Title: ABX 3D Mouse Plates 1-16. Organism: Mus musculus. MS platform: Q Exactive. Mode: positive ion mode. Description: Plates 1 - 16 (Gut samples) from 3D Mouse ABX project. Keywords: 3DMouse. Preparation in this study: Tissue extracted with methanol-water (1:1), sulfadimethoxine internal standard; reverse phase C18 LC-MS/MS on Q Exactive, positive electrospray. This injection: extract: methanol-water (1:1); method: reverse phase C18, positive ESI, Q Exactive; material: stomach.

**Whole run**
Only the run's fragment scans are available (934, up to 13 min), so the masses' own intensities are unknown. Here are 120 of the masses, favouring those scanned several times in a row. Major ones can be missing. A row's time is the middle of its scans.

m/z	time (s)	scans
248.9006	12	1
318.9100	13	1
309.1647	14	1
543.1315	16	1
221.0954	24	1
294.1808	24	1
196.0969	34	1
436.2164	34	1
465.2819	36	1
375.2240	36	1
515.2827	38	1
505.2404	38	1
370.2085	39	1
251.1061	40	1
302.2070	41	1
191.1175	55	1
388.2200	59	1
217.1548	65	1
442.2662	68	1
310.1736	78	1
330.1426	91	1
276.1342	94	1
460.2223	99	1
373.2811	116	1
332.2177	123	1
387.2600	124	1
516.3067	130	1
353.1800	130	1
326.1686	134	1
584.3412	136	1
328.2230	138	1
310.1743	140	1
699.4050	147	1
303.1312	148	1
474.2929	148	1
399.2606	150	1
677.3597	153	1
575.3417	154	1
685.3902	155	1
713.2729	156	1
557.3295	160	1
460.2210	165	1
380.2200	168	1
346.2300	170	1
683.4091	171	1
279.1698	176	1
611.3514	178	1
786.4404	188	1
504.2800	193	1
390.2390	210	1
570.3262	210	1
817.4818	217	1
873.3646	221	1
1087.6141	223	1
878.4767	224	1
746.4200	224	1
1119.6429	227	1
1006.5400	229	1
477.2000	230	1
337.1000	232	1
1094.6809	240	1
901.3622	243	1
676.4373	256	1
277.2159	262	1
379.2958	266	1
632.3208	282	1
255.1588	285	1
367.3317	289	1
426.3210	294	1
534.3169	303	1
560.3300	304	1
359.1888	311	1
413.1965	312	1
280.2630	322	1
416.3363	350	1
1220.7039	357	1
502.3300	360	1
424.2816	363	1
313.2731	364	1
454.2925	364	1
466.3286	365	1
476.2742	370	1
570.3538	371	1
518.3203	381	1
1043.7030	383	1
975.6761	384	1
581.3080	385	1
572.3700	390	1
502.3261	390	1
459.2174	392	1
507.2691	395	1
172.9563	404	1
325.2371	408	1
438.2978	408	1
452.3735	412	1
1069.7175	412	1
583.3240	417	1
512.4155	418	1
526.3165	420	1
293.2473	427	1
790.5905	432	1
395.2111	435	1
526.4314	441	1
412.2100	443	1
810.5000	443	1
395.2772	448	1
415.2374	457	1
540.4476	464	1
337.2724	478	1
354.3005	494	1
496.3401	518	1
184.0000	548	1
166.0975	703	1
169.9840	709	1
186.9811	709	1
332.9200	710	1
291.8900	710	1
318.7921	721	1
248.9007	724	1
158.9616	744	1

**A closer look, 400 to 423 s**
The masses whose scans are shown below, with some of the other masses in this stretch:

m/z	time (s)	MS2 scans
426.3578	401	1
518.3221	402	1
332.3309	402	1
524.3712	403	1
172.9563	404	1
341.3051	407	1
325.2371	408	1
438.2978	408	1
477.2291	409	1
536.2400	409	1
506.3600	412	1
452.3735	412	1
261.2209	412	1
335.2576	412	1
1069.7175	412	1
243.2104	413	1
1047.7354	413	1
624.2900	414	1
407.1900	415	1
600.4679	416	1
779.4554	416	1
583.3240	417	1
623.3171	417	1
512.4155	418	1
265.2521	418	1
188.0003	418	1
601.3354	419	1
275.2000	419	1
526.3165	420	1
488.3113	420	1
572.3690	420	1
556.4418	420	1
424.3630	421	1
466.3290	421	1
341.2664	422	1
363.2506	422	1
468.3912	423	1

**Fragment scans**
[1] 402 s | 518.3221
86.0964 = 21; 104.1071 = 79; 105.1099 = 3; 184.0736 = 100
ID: Ion formula C24H50NNaO7P+; adduct and structure open. This ion alone may not settle the call.
Peaks:
  104.1071 C5H14NO+
  86.0964 C5H12N+

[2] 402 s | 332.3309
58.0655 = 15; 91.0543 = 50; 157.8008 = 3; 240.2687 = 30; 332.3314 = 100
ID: Benzyl-dimethyl-tetradecylammonium, CCCCCCCCCCCCCC[N+](C)(C)Cc1ccccc1 or a close isomer (C23H42N, [M]+).
Peaks:
  332.3314 precursor
  240.2687 C16H34N+
  91.0543 C7H7+
  58.0655 C3H8N+

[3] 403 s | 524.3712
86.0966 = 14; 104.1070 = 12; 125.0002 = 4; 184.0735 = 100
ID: Level 3: LPC 18:0 | C26H54NO7P | [M+H]+. The spectrum gives chain length, not branching or attachment site.
Peaks:
  184.0735 C5H15NO4P+
  104.1070 C5H14NO+
  86.0966 C5H12N+

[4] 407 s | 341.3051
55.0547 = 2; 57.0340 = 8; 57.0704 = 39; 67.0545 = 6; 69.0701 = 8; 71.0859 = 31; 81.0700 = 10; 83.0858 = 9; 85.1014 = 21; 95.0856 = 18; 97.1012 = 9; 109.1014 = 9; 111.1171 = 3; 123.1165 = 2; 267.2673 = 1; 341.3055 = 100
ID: Ion formula C21H41O3+; adduct and structure open. Likely class: Glycerolipids.
Peaks:
  341.3055 precursor
  123.1165 C9H15+
  111.1171 C8H15+
  109.1014 C8H13+
  97.1012 C7H13+
  95.0856 C7H11+
  85.1014 C6H13+
  83.0858 C6H11+
  81.0700 C6H9+
  71.0859 C5H11+
  69.0701 C5H9+
  67.0545 C5H7+
  57.0704 C4H9+
  57.0340 C3H5O+
  55.0547 C4H7+

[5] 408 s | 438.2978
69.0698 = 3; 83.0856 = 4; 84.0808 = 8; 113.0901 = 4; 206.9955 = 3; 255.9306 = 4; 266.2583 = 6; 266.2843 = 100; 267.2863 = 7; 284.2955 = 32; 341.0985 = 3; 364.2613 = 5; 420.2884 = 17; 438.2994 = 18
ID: [M+H]+ of C21H44NO6P. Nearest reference: LPE O-16:1; the fit is partial.
Peaks:
  438.2994 precursor
  420.2884 C21H43NO5P+
  364.2613 C18H39NO4P+
  284.2955 C18H38NO+
  266.2843 C18H36N+
  84.0808 C5H10N+
  83.0856 C6H11+

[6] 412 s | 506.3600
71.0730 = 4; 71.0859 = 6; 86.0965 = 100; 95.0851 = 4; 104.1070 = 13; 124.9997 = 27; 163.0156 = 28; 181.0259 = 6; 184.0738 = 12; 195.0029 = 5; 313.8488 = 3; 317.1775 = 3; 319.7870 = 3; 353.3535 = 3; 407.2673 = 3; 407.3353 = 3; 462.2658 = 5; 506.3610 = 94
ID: Ion formula C26H53NO6P+; adduct and structure open.
Peaks:
  506.3610 precursor
  184.0738 C5H15NO4P+
  181.0259 C5H10O5P+
  163.0156 C5H8O4P+
  124.9997 C2H6O4P+
  104.1070 C5H14NO+
  86.0965 C5H12N+
  71.0859 C5H11+

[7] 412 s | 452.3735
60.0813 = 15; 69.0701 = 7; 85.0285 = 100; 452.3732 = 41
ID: Ion formula C27H50NO4+; adduct and structure open.
Peaks:
  452.3732 precursor
  85.0285 C4H5O2+
  69.0701 C5H9+
  60.0813 C3H10N+

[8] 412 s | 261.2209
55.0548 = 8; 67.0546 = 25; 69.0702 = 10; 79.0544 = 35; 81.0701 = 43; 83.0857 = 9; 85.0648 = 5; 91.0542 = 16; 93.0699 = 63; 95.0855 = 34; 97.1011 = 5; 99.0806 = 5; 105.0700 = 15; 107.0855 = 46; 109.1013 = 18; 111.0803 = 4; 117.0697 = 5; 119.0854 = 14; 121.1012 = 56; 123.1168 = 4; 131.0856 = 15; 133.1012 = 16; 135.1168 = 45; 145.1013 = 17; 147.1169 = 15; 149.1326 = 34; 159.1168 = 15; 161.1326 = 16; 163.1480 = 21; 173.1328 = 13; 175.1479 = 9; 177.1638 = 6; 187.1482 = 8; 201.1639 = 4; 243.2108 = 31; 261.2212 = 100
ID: Ion formula C18H29O+; adduct and structure open.
Peaks:
  261.2212 precursor
  243.2108 C18H27+
  201.1639 C15H21+
  187.1482 C14H19+
  177.1638 C13H21+
  175.1479 C13H19+
  173.1328 C13H17+
  163.1480 C12H19+
  161.1326 C12H17+
  159.1168 C12H15+
  149.1326 C11H17+
  147.1169 C11H15+
  145.1013 C11H13+
  135.1168 C10H15+
  133.1012 C10H13+
  131.0856 C10H11+
  123.1168 C9H15+
  121.1012 C9H13+
  119.0854 C9H11+
  117.0697 C9H9+
  111.0803 C7H11O+
  109.1013 C8H13+
  107.0855 C8H11+
  105.0700 C8H9+
  99.0806 C6H11O+
  97.1011 C7H13+
  95.0855 C7H11+
  93.0699 C7H9+
  91.0542 C7H7+
  85.0648 C5H9O+
  83.0857 C6H11+
  81.0701 C6H9+
  79.0544 C6H7+
  69.0702 C5H9+
  67.0546 C5H7+
  55.0548 C4H7+

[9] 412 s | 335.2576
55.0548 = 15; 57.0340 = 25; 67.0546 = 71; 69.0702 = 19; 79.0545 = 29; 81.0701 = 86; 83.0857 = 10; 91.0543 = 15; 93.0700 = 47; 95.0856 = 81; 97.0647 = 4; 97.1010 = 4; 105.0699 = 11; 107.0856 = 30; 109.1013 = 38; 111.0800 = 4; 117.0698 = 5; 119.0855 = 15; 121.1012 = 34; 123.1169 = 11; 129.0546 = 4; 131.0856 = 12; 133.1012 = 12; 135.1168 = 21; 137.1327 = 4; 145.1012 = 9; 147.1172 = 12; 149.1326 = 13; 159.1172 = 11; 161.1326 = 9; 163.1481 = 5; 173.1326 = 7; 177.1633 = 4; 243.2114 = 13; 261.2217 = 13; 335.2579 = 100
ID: Ion formula C21H35O3+; adduct and structure open.
Peaks:
  335.2579 precursor
  261.2217 C18H29O+
  243.2114 C18H27+
  177.1633 C13H21+
  173.1326 C13H17+
  163.1481 C12H19+
  161.1326 C12H17+
  159.1172 C12H15+
  149.1326 C11H17+
  147.1172 C11H15+
  145.1012 C11H13+
  137.1327 C10H17+
  135.1168 C10H15+
  133.1012 C10H13+
  131.0856 C10H11+
  129.0546 C6H9O3+
  123.1169 C9H15+
  121.1012 C9H13+
  119.0855 C9H11+
  117.0698 C9H9+
  111.0800 C7H11O+
  109.1013 C8H13+
  107.0856 C8H11+
  105.0699 C8H9+
  97.1010 C7H13+
  97.0647 C6H9O+
  95.0856 C7H11+
  93.0700 C7H9+
  91.0543 C7H7+
  83.0857 C6H11+
  81.0701 C6H9+
  79.0545 C6H7+
  69.0702 C5H9+
  67.0546 C5H7+
  57.0340 C3H5O+
  55.0548 C4H7+

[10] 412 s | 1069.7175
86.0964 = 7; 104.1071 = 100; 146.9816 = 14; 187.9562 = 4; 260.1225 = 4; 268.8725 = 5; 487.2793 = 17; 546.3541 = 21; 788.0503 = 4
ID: Ion formula C52H108N2NaO14P2+; adduct and structure open.
Peaks:
  146.9816 C2H5NaO4P+
  104.1071 C5H14NO+
  86.0964 C5H12N+

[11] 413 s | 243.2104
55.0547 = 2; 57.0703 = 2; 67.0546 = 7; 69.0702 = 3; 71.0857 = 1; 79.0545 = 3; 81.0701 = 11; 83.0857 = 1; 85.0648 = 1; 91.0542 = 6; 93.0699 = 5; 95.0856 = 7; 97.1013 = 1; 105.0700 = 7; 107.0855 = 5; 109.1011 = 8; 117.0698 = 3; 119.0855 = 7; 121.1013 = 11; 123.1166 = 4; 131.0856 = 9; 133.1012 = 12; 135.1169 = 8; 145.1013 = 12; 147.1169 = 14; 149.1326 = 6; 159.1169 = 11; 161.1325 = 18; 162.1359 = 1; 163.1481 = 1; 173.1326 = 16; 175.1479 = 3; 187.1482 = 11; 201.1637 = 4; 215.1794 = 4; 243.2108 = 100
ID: Ion formula C18H27+; adduct and structure open.
Peaks:
  243.2108 precursor
  215.1794 C16H23+
  201.1637 C15H21+
  187.1482 C14H19+
  175.1479 C13H19+
  173.1326 C13H17+
  163.1481 C12H19+
  161.1325 C12H17+
  159.1169 C12H15+
  149.1326 C11H17+
  147.1169 C11H15+
  145.1013 C11H13+
  135.1169 C10H15+
  133.1012 C10H13+
  131.0856 C10H11+
  123.1166 C9H15+
  121.1013 C9H13+
  119.0855 C9H11+
  117.0698 C9H9+
  109.1011 C8H13+
  107.0855 C8H11+
  105.0700 C8H9+
  95.0856 C7H11+
  93.0699 C7H9+
  91.0542 C7H7+
  83.0857 C6H11+
  81.0701 C6H9+
  79.0545 C6H7+
  71.0857 C5H11+
  69.0702 C5H9+
  67.0546 C5H7+
  57.0703 C4H9+
  55.0547 C4H7+

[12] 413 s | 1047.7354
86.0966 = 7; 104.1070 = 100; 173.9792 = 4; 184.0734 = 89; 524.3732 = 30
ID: Ion formula C52H109N2O14P2+; adduct and structure open. Likely class: Glycerophospholipids.
Peaks:
  184.0734 C5H15NO4P+
  173.9792 CH5NO7P+
  104.1070 C5H14NO+
  86.0966 C5H12N+

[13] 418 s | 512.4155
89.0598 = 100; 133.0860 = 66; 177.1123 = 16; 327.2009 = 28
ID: C26H58NO8+; most likely C26H54O8 as [M+NH4]+. No structure assigned. Likely class: Organooxygen compounds.
Peaks:
  327.2009 C14H31O8+
  177.1123 C8H17O4+
  133.0860 C6H13O3+
  89.0598 C4H9O2+

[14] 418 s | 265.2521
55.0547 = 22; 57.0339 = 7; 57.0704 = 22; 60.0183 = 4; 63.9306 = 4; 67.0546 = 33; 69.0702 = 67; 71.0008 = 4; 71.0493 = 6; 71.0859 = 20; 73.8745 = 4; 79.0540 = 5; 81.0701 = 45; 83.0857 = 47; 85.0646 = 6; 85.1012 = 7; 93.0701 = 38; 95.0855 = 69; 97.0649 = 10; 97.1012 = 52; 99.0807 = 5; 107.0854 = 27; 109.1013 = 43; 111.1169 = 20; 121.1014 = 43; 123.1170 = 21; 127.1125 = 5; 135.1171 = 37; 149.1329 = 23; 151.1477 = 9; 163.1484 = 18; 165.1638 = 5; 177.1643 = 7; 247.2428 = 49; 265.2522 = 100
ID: [M+H-H2O]+ of FA 18:1, C18H34O2; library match, given at the level the spectrum supports. Double-bond position and branching are not determined.
Peaks:
  265.2522 precursor
  247.2428 C18H31+
  177.1643 C13H21+
  165.1638 C12H21+
  163.1484 C12H19+
  151.1477 C11H19+
  149.1329 C11H17+
  135.1171 C10H15+
  127.1125 C8H15O+
  123.1170 C9H15+
  121.1014 C9H13+
  111.1169 C8H15+
  109.1013 C8H13+
  107.0854 C8H11+
  99.0807 C6H11O+
  97.1012 C7H13+
  97.0649 C6H9O+
  95.0855 C7H11+
  93.0701 C7H9+
  85.1012 C6H13+
  85.0646 C5H9O+
  83.0857 C6H11+
  81.0701 C6H9+
  79.0540 C6H7+
  71.0859 C5H11+
  71.0493 C4H7O+
  69.0702 C5H9+
  67.0546 C5H7+
  57.0704 C4H9+
  57.0339 C3H5O+
  55.0547 C4H7+

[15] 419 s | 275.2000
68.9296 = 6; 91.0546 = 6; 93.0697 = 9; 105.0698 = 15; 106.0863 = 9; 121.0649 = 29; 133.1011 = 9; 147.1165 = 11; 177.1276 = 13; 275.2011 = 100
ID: Ion formula C18H27O2+; adduct and structure open.
Peaks:
  275.2011 precursor
  177.1276 C12H17O+
  147.1165 C11H15+
  133.1011 C10H13+
  121.0649 C8H9O+
  105.0698 C8H9+
  93.0697 C7H9+
  91.0546 C7H7+

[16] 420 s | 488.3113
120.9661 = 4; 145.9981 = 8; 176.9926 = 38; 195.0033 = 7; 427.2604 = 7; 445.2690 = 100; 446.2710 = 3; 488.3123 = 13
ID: Probably LPE O-18:1, C23H48NO6P, as [M+Na]+.
Peaks:
  488.3123 precursor
  445.2690 C21H43NaO6P+
  427.2604 C21H41NaO5P+
  195.0033 C3H9NaO6P+
  176.9926 C3H7NaO5P+
  145.9981 C2H6NNaO3P+

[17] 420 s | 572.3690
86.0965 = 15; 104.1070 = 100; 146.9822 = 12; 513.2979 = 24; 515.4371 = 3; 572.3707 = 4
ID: C28H56NNaO7P+; most likely C28H56NO7P as [M+Na]+. No structure assigned.
Peaks:
  572.3707 precursor
  513.2979 C25H47NaO7P+
  146.9822 C2H5NaO4P+
  104.1070 C5H14NO+
  86.0965 C5H12N+

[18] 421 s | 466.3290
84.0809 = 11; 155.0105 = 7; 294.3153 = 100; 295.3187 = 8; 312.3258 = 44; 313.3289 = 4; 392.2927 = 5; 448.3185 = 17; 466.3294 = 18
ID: Comes out with scan 16, and together they fit one molecule, C23H48NO6P, as [M+Na]+ there and [M+H]+ here. The ion is then C23H49NO6P+.
Peaks:
  466.3294 precursor
  448.3185 C23H47NO5P+
  392.2927 C20H43NO4P+
  312.3258 C20H42NO+
  294.3153 C20H40N+
  155.0105 C3H8O5P+
  84.0809 C5H10N+

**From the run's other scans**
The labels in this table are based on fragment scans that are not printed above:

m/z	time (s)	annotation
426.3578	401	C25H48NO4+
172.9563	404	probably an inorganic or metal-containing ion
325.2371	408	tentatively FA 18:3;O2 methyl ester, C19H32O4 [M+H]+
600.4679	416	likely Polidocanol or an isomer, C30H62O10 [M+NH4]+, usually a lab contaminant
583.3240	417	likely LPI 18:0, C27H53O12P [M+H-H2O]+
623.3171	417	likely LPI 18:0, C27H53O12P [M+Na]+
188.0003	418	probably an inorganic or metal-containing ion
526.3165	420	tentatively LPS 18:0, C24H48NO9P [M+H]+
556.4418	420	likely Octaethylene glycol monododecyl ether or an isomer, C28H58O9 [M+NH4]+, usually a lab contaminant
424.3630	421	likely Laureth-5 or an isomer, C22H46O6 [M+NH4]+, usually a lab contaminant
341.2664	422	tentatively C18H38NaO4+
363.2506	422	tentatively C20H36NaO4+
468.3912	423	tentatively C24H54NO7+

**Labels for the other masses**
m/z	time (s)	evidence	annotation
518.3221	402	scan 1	probably C24H50NNaO7P+
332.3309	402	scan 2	Benzyl-dimethyl-tetradecylammonium or an isomer, C23H42N [M]+, usually a lab contaminant
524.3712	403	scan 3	LPC 18:0, C26H54NO7P [M+H]+
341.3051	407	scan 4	C21H41O3+
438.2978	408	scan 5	tentatively LPE O-16:1 or an isomer, C21H44NO6P [M+H]+
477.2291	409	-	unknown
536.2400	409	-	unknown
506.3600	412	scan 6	C26H53NO6P+
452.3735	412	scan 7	C27H50NO4+
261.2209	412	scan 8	C18H29O+
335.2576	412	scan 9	C21H35O3+
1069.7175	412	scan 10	C52H108N2NaO14P2+
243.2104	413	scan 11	C18H27+
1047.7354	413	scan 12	C52H109N2O14P2+
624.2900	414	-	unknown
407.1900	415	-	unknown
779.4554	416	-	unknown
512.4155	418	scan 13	probably C26H54O8 [M+NH4]+
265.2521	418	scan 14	putatively FA 18:1, C18H34O2 [M+H-H2O]+
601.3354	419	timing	probably [M+H]+ of the molecule that gives 623.3171 (likely LPI 18:0)
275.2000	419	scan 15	C18H27O2+
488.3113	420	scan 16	likely LPE O-18:1, C23H48NO6P [M+Na]+
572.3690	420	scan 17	probably C28H56NO7P [M+Na]+
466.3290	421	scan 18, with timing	probably [M+H]+ of the molecule that gives 488.3113 (likely LPE O-18:1)

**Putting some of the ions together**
- At 417 s, 2 masses probably come from one molecule, likely LPI 18:0 (C27H53O12P): 623.3171 [M+Na]+ and 601.3354 [M+H]+.
- At 420 s, 2 masses probably come from one molecule, likely LPE O-18:1 (C23H48NO6P): 488.3113 [M+Na]+ and 466.3290 [M+H]+.